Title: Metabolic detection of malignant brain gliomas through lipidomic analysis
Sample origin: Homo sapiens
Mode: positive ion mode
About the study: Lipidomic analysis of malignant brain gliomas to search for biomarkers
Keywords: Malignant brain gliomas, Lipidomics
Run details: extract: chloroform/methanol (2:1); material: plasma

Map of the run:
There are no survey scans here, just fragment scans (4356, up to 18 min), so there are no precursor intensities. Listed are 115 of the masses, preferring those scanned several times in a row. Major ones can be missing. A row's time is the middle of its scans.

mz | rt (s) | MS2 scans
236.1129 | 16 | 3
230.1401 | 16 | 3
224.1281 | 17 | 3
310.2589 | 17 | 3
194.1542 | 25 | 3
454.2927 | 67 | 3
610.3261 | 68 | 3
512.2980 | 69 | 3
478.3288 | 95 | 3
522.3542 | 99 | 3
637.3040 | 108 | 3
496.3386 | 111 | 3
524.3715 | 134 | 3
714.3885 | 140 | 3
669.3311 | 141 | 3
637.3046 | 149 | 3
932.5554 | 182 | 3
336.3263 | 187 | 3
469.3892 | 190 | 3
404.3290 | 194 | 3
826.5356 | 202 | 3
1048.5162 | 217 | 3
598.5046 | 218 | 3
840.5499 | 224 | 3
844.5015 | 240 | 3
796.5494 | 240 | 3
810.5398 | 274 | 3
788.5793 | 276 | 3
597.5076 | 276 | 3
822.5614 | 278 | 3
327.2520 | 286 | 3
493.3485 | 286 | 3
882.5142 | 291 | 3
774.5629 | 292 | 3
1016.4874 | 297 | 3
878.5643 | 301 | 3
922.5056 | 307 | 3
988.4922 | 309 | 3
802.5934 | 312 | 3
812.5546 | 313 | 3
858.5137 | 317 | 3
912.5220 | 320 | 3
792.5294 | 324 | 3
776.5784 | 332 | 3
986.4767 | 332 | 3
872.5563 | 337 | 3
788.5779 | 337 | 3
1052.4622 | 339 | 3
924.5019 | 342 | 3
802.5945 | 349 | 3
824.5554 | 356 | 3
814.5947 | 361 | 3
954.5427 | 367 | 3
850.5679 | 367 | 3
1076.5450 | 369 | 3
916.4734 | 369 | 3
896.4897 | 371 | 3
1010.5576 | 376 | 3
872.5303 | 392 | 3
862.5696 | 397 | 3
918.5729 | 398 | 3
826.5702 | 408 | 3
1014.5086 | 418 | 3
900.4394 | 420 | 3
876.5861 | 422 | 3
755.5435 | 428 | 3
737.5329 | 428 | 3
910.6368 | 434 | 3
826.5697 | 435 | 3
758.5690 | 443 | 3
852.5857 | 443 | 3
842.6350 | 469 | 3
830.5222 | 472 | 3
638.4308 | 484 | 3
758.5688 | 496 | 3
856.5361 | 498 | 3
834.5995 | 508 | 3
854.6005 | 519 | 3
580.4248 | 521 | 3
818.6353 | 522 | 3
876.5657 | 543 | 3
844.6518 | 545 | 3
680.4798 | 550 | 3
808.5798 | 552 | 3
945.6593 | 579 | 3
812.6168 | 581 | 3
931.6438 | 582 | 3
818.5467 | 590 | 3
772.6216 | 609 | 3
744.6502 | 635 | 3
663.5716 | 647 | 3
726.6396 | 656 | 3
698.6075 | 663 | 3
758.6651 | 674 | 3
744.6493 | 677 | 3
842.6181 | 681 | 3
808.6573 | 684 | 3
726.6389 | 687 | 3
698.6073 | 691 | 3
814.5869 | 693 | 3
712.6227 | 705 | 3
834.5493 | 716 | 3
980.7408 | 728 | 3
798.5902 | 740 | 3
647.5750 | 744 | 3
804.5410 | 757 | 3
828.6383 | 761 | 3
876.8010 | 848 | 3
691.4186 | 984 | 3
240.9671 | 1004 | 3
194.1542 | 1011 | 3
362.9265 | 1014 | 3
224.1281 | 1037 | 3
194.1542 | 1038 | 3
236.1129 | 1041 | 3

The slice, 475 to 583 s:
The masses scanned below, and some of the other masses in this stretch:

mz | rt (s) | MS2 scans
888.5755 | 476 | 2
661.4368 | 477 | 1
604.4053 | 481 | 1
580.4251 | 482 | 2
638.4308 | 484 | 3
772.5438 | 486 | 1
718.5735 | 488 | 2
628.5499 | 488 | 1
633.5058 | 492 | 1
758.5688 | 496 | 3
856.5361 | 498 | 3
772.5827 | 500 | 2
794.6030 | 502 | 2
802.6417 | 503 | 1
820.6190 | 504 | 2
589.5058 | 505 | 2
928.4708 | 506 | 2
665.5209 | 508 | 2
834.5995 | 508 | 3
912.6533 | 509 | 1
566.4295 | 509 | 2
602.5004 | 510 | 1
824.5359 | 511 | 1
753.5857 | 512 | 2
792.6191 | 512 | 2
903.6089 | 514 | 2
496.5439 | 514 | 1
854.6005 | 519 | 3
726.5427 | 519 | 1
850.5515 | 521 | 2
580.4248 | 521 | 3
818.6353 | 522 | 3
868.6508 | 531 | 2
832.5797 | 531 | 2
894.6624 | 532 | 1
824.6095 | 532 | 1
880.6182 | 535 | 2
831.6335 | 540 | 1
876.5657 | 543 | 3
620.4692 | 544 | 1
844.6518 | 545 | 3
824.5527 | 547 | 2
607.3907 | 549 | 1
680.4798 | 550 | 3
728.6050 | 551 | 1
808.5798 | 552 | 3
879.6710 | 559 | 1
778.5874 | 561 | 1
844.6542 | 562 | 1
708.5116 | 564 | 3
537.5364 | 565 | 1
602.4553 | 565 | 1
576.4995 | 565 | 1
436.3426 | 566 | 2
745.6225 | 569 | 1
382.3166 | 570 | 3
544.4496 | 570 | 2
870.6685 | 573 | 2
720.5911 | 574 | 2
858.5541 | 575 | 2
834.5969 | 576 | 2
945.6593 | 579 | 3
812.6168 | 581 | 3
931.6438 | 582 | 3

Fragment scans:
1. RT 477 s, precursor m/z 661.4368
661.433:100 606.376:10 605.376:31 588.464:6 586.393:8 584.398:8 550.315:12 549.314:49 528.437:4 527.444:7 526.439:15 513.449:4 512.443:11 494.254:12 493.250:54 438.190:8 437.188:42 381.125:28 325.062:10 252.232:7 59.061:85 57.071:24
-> Mass differences fit C4H8 to 605.376. Low-mass fragments fit 59.061 C2H7N2+, 57.071 C4H9+. Formula: undetermined. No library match.

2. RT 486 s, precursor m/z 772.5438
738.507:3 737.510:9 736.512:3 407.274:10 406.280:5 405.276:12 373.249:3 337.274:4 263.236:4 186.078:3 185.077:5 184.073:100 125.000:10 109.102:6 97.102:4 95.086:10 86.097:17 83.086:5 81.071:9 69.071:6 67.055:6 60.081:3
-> Tentatively the lipid PC 34:3;O (C42H78NO9P, [M+H]+). A better scan would help confirm this. (p = 0.70).
Annotated peaks: 737.510 = C42H74O8P+ (loss of H2O + NH3); 405.276 = C21H42O5P+; 337.274 = C21H37O3+; 125.000 = C2H6O4P+; 109.102 = C8H13+; 95.086 = C7H11+; 86.097 = C5H12N+; 83.086 = C6H11+; 81.071 = C6H9+; 69.071 = C5H9+; 67.055 = C5H7+

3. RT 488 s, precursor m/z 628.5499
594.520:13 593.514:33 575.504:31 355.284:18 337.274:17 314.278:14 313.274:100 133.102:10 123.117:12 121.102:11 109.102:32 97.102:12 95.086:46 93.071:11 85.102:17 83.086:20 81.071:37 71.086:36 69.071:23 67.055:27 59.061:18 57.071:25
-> Best ion formula, uncertain: C37H74NO6+.
Annotated peaks: 593.514 = C37H69O5+ (loss of H2O + NH3); 575.504 = C37H67O4+ (loss of 2 H2O + NH3); 355.284 = C21H39O4+; 337.274 = C21H37O3+; 313.274 = C19H37O3+; 133.102 = C10H13+; 123.117 = C9H15+; 121.102 = C9H13+; 109.102 = C8H13+; 97.102 = C7H13+; 95.086 = C7H11+; 93.071 = C7H9+; 85.102 = C6H13+; 83.086 = C6H11+; 81.071 = C6H9+; 71.086 = C5H11+; 69.071 = C5H9+; 67.055 = C5H7+; 57.071 = C4H9+

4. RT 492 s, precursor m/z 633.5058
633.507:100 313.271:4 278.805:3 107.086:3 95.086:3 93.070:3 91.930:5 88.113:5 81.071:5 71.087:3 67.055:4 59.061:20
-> The ion is C37H70NaO6+. This ion alone may not settle the call.

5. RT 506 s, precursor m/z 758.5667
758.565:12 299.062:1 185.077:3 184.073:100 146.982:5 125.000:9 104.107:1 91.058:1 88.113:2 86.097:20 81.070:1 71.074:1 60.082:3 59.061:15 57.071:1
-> Lipid PC 34:2 (C42H80NO8P, [M+H]+); chains and positions are not fixed. (p = 0.96).
Annotated peaks: 758.565 = C42H81NO8P+ precursor; 125.000 = C2H6O4P+; 86.097 = C5H12N+

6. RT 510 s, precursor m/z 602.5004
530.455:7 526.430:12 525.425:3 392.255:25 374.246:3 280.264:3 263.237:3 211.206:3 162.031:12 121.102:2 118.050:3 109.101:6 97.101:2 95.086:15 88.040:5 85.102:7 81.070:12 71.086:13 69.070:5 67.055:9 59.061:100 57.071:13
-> Low-mass fragments fit 109.101 C8H13+, 95.086 C7H11+, 88.040 C3H6NO2+, 85.102 C6H13+, 81.070 C6H9+, 71.086 C5H11+, 69.070 C5H9+, 67.055 C5H7+, 59.061 C2H7N2+, 57.071 C4H9+. Formula: undetermined. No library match.

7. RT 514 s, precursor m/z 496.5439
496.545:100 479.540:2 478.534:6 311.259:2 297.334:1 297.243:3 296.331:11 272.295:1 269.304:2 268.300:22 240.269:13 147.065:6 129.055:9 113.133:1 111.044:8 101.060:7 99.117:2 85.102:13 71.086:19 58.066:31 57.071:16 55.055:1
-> Ion C33H70NO+, likely [M+H]+ of C33H69NO; structure open. (p = 0.94).
Annotated peaks: 496.545 = C33H70NO+ precursor; 478.534 = C33H68N+ (loss of H2O); 296.331 = C20H42N+; 268.300 = C18H38N+; 240.269 = C16H34N+; 99.117 = C7H15+; 85.102 = C6H13+; 71.086 = C5H11+; 58.066 = C3H8N+; 57.071 = C4H9+

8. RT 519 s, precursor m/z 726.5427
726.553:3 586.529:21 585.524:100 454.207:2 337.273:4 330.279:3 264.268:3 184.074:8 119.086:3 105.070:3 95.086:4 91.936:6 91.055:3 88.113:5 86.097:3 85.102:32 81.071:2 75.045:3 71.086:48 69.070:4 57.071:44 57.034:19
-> The ion is C41H77NO7P+. (p = 0.98). Class: Glycerophospholipids.
Annotated peaks: 726.553 = C41H77NO7P+ precursor; 585.524 = C39H69O3+; 95.086 = C7H11+; 88.113 = C5H14N+; 85.102 = C6H13+; 71.086 = C5H11+; 69.070 = C5H9+; 57.071 = C4H9+; 57.034 = C3H5O+

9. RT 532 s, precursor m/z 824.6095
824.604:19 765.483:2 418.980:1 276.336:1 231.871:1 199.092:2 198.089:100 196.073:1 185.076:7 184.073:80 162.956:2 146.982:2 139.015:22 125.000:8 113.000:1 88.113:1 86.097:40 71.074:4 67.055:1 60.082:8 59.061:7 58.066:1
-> Ion C47H87NO8P+, likely [M+H]+ of C47H86NO8P; structure open. (p = 0.94).
Annotated peaks: 198.089 = C6H17NO4P+; 139.015 = C3H8O4P+; 125.000 = C2H6O4P+; 86.097 = C5H12N+; 60.082 = C3H10N+

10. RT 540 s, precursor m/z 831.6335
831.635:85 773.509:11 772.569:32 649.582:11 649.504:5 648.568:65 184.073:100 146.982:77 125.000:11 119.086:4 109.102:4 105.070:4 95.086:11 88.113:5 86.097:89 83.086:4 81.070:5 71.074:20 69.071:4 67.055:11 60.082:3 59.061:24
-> The ion is C47H89N2NaO6P+. (p = 0.99).
Annotated peaks: 831.635 = C47H89N2NaO6P+ precursor; 772.569 = C44H80NNaO6P+ (loss of C3H9N); 119.086 = C9H11+; 95.086 = C7H11+; 88.113 = C5H14N+; 86.097 = C5H12N+; 83.086 = C6H11+; 81.070 = C6H9+; 67.055 = C5H7+; 59.061 = C2H7N2+

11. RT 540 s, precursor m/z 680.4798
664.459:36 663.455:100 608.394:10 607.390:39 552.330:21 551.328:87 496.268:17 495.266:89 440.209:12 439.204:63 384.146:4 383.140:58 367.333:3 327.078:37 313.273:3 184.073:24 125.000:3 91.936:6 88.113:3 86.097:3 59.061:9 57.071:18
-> The ion is C42H67NO4P+. (p = 0.94).
Annotated peaks: 663.455 = C42H64O4P+ (loss of NH3); 607.390 = C38H56O4P+ (loss of C4H11N); 551.328 = C34H48O4P+; 495.266 = C30H40O4P+; 439.204 = C26H32O4P+; 383.140 = C22H24O4P+; 327.078 = C18H16O4P+; 57.071 = C4H9+

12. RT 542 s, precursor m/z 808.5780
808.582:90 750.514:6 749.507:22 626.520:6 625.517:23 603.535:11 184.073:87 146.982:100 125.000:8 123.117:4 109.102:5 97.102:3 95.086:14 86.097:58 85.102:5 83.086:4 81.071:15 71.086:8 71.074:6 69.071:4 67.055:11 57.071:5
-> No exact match. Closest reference: PC 34:1 ([M+Na]+ 782.5670), shifted by +26.0157 (+C2H2). Formula C44H84NO8P, [M+Na]+. The link is tentative.
Annotated peaks: 808.582 = C44H84NNaO8P+ precursor; 749.507 = C41H75NaO8P+ (loss of C3H9N); 146.982 = C2H5NaO4P+; 123.117 = C9H15+; 109.102 = C8H13+; 97.102 = C7H13+; 95.086 = C7H11+; 86.097 = C5H12N+; 83.086 = C6H11+; 81.071 = C6H9+; 71.086 = C5H11+

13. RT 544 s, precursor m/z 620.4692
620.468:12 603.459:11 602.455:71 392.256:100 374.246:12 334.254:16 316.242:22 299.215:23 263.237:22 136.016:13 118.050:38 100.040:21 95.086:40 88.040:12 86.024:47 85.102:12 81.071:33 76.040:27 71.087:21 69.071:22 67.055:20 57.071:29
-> Formula C33H66NO7P ([M+H]+), rings plus double bonds: 2. No structure assigned.
Annotated peaks: 620.468 = C33H67NO7P+ precursor; 602.455 = C33H65NO6P+ (loss of H2O); 392.256 = C19H39NO5P+; 374.246 = C19H37NO4P+; 263.237 = C18H31O+; 136.016 = C3H7NO3P+; 118.050 = C4H8NO3+; 100.040 = C4H6NO2+; 95.086 = C7H11+; 88.040 = C3H6NO2+; 86.024 = C3H4NO2+; 85.102 = C6H13+; 81.071 = C6H9+; 76.040 = C2H6NO2+; 71.087 = C5H11+; 69.071 = C5H9+; 67.055 = C5H7+; 57.071 = C4H9+

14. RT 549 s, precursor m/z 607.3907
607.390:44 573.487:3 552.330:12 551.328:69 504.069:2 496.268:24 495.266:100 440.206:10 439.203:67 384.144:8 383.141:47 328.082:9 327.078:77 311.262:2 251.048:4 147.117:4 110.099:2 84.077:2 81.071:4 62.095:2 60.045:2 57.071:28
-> Ion C38H56O4P+, likely [M+H]+ of C38H55O4P; structure open. (p = 0.96).
Annotated peaks: 607.390 = C38H56O4P+ precursor; 551.328 = C34H48O4P+ (loss of C4H8); 495.266 = C30H40O4P+; 439.203 = C26H32O4P+; 383.141 = C22H24O4P+; 327.078 = C18H16O4P+; 57.071 = C4H9+
Possible structures for C38H55O4P [M+H]+ (probability): CC(C)(C)c1ccc(OP(=O)(Oc2ccc(C(C)(C)C)cc2C(C)(C)C)Oc2ccc(C(C)(C)C)cc2C(C)(C)C)cc1 (in silico): 15%; (2-tert-butylphenyl) bis(2,4-ditert-butylphenyl) phosphate, CC(C)(C)c1ccc(OP(=O)(Oc2ccccc2C(C)(C)C)Oc2ccc(C(C)(C)C)cc2C(C)(C)C)c(C(C)(C)C)c1: 14%; none of these: 71%

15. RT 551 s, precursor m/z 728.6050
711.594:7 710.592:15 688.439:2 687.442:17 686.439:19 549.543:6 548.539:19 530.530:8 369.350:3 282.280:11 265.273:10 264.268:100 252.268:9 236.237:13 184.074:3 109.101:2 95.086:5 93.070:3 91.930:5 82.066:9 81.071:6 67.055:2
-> The fragments point to hexosylceramide: HexCer 18:1;O2/18:0, C42H81NO8, [M+H]+. Double-bond positions are not determined.
Annotated peaks: 710.592 = C42H80NO7+ (loss of H2O); 548.539 = C36H70NO2+; 530.530 = C36H68NO+; 282.280 = C18H36NO+; 264.268 = C18H34N+; 252.268 = C17H34N+; 236.237 = C16H30N+; 95.086 = C7H11+; 82.066 = C5H8N+; 81.071 = C6H9+

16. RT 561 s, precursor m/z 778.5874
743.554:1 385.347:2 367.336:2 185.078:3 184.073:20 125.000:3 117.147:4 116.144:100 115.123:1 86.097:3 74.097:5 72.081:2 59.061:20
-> Low-mass fragments fit 116.144 C7H18N+, 74.097 C4H12N+, 59.061 C2H7N2+. Formula: undetermined. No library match.

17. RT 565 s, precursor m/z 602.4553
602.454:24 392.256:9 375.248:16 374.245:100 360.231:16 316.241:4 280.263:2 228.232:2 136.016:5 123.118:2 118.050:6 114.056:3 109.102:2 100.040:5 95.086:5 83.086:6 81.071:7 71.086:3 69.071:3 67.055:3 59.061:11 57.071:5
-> Low-mass fragments fit 118.050 C4H8NO3+, 100.040 C4H6NO2+, 95.086 C7H11+, 83.086 C6H11+, 81.071 C6H9+, 59.061 C2H7N2+. Formula: undetermined. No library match.

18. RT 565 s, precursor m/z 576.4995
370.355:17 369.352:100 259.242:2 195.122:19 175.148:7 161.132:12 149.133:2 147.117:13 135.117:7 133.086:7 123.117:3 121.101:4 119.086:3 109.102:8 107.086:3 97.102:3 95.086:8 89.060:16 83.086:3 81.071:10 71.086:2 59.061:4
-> Ion C36H66NO4+, likely [M+NH4]+ of C36H62O4; structure open. (p = 0.96).
Annotated peaks: 369.352 = C27H45+; 175.148 = C13H19+; 161.132 = C12H17+; 147.117 = C11H15+; 135.117 = C10H15+; 109.102 = C8H13+; 95.086 = C7H11+; 81.071 = C6H9+
Possible structures for C36H62O4 [M+NH4]+ (probability): CC(C)CCCC(C)C1CCC2C3CC=C4CC(OC(=O)OCCCCCCCCO)CCC4(C)C3CCC12C: 6%; CC(C)CCCC(C)C1CCC2C3CC=C4CC(OCCCC(=O)OC(C)(C)CCO)CCC4(C)C3CCC12C: 3%; CCCCOCCOCCC(=O)OC1CCC2(C)C(=CCC3C2CCC2(C)C(C(C)CCCC(C)C)CCC32)C1 (in silico): 3%; none of these: 88%

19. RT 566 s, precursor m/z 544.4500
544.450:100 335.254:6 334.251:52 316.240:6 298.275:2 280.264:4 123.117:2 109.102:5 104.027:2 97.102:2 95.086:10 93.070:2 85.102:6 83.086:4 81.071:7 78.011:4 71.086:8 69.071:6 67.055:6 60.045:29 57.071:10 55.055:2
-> Low-mass fragments fit 109.102 C8H13+, 95.086 C7H11+, 85.102 C6H13+, 83.086 C6H11+, 81.071 C6H9+, 71.086 C5H11+, 69.071 C5H9+, 67.055 C5H7+, 60.045 C2H6NO+, 57.071 C4H9+. Formula candidates: C31H63NO4P+ 0.09. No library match.

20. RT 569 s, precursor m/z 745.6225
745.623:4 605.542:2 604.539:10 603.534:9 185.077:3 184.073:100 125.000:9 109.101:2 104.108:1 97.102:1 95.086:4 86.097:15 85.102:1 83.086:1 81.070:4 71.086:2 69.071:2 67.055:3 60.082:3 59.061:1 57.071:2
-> SM 37:1;O2, C42H85N2O6P, [M+H]+; sphingomyelin by its class-specific fragments.
Annotated peaks: 745.623 = C42H86N2O6P+ precursor; 125.000 = C2H6O4P+; 95.086 = C7H11+; 86.097 = C5H12N+; 81.070 = C6H9+

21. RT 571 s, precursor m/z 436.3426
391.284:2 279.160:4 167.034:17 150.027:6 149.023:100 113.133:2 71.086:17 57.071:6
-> Ion C26H46NO4+, likely [M+NH4]+ of C26H42O4; structure open. (p = 0.93).
Annotated peaks: 279.160 = C16H23O4+; 167.034 = C8H7O4+; 149.023 = C8H5O3+; 71.086 = C5H11+; 57.071 = C4H9+
Possible structures for C26H42O4 [M+NH4]+ (probability): Dinonyl phthalate, CCCCCCCCCOC(=O)c1ccccc1C(=O)OCCCCCCCCC: 11%; Octyl decyl phthalate, CCCCCCCCCCOC(=O)c1ccccc1C(=O)OCCCCCCCC: 5%; 1-O-heptyl 2-O-undecyl benzene-1,2-dicarboxylate, CCCCCCCCCCCOC(=O)c1ccccc1C(=O)OCCCCCCC: 4%; bis(2-ethylheptyl) benzene-1,2-dicarboxylate, CCCCCC(CC)COC(=O)c1ccccc1C(=O)OCC(CC)CCCCC: 3%; none of these: 77%

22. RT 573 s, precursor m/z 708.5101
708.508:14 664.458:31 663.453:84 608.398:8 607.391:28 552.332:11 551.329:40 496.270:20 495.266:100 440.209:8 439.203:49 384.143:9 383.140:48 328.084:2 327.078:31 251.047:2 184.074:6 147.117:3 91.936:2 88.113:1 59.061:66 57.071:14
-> Mass differences fit C2H7N to 663.453. Low-mass fragments fit 59.061 C2H7N2+, 57.071 C4H9+. Formula: undetermined. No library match.

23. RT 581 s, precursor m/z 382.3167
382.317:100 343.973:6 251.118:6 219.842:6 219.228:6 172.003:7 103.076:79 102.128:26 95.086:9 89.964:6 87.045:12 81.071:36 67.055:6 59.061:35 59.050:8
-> Low-mass fragments fit 102.128 C6H16N+, 95.086 C7H11+, 87.045 C4H7O2+, 81.071 C6H9+, 67.055 C5H7+, 59.061 C2H7N2+, 59.050 C3H7O+. Formula candidates: C20H40N5O2+ 0.40. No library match.

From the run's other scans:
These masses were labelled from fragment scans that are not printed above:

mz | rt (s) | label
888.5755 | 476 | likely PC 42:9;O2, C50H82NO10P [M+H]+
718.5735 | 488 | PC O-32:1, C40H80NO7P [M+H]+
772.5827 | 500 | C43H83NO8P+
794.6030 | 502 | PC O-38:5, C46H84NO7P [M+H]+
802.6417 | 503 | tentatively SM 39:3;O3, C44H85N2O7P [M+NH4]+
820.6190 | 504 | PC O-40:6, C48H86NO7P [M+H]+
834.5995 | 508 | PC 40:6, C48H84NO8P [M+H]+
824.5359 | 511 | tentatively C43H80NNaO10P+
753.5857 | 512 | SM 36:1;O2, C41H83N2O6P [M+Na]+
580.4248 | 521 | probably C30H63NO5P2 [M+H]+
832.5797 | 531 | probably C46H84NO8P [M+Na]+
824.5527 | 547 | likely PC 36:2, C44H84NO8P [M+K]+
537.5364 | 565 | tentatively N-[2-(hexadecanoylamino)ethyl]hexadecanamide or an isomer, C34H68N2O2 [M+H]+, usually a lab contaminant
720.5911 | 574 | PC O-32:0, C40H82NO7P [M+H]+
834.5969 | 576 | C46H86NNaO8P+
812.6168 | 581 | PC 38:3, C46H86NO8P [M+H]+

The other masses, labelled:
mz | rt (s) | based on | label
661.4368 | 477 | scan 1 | not assigned
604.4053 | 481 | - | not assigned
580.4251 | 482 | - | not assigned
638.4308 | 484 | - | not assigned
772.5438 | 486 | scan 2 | tentatively PC 34:3;O, C42H78NO9P [M+H]+
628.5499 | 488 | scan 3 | tentatively C37H74NO6+
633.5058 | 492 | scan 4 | probably C37H70NaO6+
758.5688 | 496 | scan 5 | PC 34:2, C42H80NO8P [M+H]+
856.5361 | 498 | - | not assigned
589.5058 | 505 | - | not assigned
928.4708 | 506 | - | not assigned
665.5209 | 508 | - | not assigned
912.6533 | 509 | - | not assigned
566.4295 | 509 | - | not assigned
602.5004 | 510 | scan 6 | not assigned
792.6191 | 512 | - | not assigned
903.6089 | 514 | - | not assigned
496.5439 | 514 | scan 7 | probably C33H69NO [M+H]+
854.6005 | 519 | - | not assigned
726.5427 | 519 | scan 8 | C41H77NO7P+
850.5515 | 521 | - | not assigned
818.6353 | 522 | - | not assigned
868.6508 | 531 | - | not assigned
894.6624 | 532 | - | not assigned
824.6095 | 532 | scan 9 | probably C47H86NO8P [M+H]+
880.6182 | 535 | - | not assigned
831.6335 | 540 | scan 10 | C47H89N2NaO6P+
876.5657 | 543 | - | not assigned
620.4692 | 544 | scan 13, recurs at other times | probably C33H66NO7P [M+H]+ (perhaps background, or a peak's tail)
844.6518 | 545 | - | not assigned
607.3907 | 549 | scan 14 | probably C38H55O4P [M+H]+
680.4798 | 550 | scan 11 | C42H67NO4P+
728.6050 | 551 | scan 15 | HexCer 18:1;O2/18:0, C42H81NO8 [M+H]+
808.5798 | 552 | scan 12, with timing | probably [M+Na]+ of the molecule that gives 824.5527 (likely PC 36:2)
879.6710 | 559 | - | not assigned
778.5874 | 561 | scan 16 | not assigned
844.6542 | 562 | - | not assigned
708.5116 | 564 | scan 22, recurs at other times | not assigned (perhaps background, or a peak's tail)
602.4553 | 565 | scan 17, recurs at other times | not assigned (perhaps background, or a peak's tail)
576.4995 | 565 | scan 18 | probably C36H62O4 [M+NH4]+
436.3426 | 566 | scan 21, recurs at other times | probably C26H42O4 [M+NH4]+ (perhaps background, or a peak's tail)
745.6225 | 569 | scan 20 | SM 37:1;O2, C42H85N2O6P [M+H]+
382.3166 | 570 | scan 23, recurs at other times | not assigned (perhaps background, or a peak's tail)
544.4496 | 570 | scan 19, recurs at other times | not assigned (perhaps background, or a peak's tail)
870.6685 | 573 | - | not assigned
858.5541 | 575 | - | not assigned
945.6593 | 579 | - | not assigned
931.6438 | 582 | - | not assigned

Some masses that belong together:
- At 547 s, 2 masses probably come from one molecule, likely PC 36:2 (C44H84NO8P): 824.5527 [M+K]+ and 808.5798 [M+Na]+.